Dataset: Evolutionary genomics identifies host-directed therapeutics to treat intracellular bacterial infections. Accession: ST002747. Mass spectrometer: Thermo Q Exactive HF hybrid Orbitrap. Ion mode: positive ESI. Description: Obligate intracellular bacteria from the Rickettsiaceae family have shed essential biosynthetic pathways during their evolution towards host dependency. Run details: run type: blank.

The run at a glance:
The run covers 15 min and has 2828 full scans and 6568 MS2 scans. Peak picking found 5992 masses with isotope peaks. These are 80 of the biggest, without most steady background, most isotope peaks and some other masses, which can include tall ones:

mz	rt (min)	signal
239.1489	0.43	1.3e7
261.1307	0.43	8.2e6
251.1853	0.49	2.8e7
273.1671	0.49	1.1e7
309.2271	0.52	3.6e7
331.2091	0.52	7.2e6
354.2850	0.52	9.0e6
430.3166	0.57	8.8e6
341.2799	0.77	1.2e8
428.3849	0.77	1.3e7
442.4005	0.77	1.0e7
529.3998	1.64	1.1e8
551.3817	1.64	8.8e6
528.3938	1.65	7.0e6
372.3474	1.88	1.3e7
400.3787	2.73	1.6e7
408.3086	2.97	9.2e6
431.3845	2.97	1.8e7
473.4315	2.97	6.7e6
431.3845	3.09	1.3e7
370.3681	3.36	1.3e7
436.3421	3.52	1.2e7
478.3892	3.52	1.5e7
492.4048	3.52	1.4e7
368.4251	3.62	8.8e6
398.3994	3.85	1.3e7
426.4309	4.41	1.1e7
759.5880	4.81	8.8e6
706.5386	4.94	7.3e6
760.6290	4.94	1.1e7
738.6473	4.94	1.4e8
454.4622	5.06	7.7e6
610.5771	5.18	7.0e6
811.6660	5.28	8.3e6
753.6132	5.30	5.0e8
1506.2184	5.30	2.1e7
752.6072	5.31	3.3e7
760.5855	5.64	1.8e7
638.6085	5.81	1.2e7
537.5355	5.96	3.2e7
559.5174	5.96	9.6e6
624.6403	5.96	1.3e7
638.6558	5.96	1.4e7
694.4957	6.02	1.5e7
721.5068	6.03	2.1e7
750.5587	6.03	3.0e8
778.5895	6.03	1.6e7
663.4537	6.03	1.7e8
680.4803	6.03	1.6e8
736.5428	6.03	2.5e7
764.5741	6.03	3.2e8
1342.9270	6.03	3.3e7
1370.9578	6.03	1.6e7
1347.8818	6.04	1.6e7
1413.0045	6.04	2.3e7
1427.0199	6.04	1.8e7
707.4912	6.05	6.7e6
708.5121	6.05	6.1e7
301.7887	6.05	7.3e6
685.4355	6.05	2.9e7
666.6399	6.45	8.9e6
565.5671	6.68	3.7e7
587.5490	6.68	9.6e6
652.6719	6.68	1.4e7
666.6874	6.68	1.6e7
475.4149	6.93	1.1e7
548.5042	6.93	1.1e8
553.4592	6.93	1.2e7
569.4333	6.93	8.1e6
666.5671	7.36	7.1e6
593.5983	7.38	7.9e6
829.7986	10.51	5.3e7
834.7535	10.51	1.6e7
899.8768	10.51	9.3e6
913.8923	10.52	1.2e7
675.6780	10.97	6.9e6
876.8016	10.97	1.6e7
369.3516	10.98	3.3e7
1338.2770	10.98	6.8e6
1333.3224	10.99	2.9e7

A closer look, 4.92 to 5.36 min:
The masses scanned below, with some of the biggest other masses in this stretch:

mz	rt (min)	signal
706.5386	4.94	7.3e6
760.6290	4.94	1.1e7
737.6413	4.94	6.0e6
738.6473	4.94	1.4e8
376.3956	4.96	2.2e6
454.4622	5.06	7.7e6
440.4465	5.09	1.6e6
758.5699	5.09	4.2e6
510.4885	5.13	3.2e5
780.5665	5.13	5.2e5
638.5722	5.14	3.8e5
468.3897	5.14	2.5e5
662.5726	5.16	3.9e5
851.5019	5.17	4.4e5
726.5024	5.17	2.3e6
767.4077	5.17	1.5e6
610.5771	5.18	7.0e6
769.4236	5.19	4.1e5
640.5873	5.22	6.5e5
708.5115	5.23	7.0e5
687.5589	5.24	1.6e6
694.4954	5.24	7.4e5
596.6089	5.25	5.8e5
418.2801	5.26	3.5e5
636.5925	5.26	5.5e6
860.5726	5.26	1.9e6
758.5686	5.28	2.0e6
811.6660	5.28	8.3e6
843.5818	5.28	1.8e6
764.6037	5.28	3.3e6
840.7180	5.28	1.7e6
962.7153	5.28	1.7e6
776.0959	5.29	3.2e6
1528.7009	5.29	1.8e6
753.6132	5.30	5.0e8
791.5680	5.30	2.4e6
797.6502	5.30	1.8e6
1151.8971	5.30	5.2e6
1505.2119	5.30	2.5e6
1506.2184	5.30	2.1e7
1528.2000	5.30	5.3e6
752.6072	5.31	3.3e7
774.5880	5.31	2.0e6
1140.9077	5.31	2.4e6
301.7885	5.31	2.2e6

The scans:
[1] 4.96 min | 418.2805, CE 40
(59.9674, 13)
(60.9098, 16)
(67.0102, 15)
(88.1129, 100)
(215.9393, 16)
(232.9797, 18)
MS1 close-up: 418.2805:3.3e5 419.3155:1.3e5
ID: Candidate ion formulas, none certain: C21H40NO7+, score 0.15. By mass alone: 88.1129 C5H14N+.

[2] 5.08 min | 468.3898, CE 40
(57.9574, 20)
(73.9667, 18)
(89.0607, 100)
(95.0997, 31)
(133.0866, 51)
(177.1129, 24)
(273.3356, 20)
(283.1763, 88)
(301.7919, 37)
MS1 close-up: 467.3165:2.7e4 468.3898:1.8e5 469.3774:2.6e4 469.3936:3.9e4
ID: C24H54NO7+; most likely C24H50O7 as [M+NH4]+. No structure assigned. Class: Organooxygen compounds.
Possible structures for C24H50O7 [M+NH4]+ (probability):
14% Hexaethylene glycol monododecyl ether, CCCCCCCCCCCCOCCOCCOCCOCCOCCOCCO
10% CCCCCCCCCCC(C)OCCOCCOCCOCCOCCOCCO (in silico)
5% CC(C)CC(C)CC(CC(C)C)OCCOCCOCCOCCOCCOCCO
71% something else
Fragment ions:
283.1763 = C12H27O7+

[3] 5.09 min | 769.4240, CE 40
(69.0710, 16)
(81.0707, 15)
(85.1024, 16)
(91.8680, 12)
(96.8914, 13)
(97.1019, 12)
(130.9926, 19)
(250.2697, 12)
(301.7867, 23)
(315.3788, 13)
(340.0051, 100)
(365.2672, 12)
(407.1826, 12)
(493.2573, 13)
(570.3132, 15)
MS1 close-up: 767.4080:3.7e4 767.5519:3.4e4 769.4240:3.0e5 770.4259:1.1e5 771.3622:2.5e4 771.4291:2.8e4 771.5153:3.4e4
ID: By mass alone: 97.1019 C7H13+, 81.0707 C6H9+.

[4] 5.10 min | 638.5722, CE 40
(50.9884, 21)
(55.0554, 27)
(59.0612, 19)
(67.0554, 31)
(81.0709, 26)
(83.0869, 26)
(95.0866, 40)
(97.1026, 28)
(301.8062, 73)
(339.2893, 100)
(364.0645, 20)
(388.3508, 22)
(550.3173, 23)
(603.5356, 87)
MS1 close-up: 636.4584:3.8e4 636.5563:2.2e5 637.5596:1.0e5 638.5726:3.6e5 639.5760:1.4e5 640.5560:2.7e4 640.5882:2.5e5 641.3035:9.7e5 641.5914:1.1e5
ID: Ion formula C39H76NO5+; adduct and structure open.

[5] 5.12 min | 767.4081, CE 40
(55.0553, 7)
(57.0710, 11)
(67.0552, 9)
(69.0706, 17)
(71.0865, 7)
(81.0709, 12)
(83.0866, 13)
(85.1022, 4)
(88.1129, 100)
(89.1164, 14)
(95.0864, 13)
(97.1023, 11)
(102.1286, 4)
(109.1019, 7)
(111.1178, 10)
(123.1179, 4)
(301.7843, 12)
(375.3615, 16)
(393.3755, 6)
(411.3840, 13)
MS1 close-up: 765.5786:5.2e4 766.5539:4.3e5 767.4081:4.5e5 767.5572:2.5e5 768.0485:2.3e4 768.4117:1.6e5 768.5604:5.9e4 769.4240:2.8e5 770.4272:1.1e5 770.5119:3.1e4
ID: By mass alone: 111.1178 C8H15+, 109.1019 C8H13+, 97.1023 C7H13+, 95.0864 C7H11+, 88.1129 C5H14N+, 83.0866 C6H11+, 81.0709 C6H9+, 71.0865 C5H11+, 69.0706 C5H9+, 67.0552 C5H7+.

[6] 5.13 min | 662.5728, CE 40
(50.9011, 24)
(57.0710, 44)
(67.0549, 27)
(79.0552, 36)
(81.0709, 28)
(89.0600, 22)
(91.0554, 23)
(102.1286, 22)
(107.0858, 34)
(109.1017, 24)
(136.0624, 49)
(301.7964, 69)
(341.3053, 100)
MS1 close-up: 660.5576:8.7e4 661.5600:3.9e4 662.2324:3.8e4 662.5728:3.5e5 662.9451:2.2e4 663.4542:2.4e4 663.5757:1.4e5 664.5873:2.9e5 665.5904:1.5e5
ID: Ion formula probably C41H76NO5+.
Fragment ions:
109.1017 = C8H13+
107.0858 = C8H11+
91.0554 = C7H7+
81.0709 = C6H9+
79.0552 = C6H7+
67.0549 = C5H7+
57.0710 = C4H9+

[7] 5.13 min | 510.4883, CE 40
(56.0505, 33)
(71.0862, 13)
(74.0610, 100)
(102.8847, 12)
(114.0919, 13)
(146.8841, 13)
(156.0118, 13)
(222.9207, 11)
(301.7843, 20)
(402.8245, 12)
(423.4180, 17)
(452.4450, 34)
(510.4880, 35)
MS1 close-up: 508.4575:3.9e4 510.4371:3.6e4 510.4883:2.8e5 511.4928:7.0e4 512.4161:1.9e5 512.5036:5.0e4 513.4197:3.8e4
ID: Ion formula probably C32H64NO3+.
Fragment ions:
510.4880 = C32H64NO3+ precursor
114.0919 = C6H12NO+
74.0610 = C3H8NO+
71.0862 = C5H11+
56.0505 = C3H6N+

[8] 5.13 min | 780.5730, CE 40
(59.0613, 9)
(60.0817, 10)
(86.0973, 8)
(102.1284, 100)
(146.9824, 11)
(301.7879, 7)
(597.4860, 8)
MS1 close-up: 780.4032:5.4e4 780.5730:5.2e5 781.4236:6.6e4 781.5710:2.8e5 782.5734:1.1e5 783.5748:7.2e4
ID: By mass alone: 102.1284 C6H16N+, 86.0973 C5H12N+.

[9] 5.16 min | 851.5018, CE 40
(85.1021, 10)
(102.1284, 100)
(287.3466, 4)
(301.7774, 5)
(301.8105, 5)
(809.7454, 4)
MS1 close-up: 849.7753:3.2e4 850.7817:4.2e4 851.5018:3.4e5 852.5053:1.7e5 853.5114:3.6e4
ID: By mass alone: 102.1284 C6H16N+, 85.1021 C6H13+.

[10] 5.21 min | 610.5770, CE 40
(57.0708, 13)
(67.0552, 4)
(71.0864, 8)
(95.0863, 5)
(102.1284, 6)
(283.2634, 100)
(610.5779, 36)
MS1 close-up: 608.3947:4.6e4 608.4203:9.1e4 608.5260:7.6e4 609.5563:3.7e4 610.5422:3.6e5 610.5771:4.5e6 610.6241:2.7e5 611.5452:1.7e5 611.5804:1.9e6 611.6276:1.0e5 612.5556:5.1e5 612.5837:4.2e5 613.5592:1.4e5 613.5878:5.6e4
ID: Ion formula C38H76NO4+; adduct and structure open.

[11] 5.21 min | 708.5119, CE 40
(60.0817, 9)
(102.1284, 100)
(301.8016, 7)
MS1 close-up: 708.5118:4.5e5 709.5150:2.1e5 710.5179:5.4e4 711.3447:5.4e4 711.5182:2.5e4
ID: By mass alone: 102.1284 C6H16N+, 60.0817 C3H10N+.

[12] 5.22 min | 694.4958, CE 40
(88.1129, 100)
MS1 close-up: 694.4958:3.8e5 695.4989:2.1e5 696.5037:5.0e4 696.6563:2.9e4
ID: Candidate ion formulas, none certain: C43H69NO4P+, score 0.35. By mass alone: 88.1129 C5H14N+.

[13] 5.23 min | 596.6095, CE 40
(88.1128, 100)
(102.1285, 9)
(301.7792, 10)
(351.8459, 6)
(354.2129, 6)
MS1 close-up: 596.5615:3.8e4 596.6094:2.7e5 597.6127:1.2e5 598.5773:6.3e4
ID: Candidate ion formulas, none certain: C37H78N3O2+, score 0.15. By mass alone: 102.1285 C6H16N+, 88.1128 C5H14N+.

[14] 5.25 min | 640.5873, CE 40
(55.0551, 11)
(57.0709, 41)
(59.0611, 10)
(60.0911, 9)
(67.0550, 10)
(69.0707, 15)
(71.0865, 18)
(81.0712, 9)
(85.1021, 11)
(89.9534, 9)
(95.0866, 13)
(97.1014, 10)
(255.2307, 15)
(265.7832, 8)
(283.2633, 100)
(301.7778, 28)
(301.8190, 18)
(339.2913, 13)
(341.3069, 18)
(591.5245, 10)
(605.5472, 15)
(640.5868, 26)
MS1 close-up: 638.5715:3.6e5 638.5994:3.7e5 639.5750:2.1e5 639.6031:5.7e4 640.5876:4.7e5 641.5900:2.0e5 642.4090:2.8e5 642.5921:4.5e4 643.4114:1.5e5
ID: Ion formula probably C39H78NO5+.

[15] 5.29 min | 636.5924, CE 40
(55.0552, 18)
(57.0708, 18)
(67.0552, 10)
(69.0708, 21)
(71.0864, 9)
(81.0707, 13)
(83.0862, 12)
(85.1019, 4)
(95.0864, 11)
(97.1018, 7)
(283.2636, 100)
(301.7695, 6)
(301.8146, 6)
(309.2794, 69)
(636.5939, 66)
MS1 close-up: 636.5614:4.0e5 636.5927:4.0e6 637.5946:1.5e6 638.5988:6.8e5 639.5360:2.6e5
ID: Ion formula C40H78NO4+; adduct and structure open. This scan alone may not settle the call.

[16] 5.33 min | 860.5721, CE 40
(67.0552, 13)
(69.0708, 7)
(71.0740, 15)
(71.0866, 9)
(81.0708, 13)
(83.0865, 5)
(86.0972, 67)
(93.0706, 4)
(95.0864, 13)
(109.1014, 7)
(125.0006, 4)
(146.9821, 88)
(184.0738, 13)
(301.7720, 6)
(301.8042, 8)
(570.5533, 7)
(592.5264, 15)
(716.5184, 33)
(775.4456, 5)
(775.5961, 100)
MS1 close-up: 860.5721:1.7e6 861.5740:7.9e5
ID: By mass alone: 109.1014 C8H13+, 95.0864 C7H11+, 86.0972 C5H12N+, 81.0708 C6H9+, 69.0708 C5H9+.

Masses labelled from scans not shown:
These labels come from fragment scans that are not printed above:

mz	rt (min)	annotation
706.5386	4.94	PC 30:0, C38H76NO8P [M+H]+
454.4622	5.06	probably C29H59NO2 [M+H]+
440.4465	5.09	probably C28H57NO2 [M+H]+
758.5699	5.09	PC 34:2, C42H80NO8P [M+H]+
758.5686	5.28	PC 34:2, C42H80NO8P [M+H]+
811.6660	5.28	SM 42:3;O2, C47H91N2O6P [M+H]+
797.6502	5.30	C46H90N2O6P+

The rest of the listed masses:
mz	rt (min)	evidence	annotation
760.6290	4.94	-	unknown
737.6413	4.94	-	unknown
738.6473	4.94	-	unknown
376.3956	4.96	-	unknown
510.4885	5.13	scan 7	tentatively C32H64NO3+
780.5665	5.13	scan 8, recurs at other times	unknown (perhaps background, or a peak's tail)
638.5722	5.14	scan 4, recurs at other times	probably C39H76NO5+ (perhaps background, or a peak's tail)
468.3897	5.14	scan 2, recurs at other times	probably C24H50O7 [M+NH4]+ (perhaps background, or a peak's tail)
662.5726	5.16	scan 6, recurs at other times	tentatively C41H76NO5+ (perhaps background, or a peak's tail)
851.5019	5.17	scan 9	unknown
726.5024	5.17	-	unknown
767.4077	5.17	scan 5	unknown
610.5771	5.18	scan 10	probably C38H76NO4+
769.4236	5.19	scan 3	unknown
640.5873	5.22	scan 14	tentatively C39H78NO5+
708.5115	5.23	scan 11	unknown
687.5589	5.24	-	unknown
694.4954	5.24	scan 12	unknown
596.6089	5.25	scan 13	unknown
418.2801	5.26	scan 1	unknown
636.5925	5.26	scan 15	probably C40H78NO4+
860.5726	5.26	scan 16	unknown
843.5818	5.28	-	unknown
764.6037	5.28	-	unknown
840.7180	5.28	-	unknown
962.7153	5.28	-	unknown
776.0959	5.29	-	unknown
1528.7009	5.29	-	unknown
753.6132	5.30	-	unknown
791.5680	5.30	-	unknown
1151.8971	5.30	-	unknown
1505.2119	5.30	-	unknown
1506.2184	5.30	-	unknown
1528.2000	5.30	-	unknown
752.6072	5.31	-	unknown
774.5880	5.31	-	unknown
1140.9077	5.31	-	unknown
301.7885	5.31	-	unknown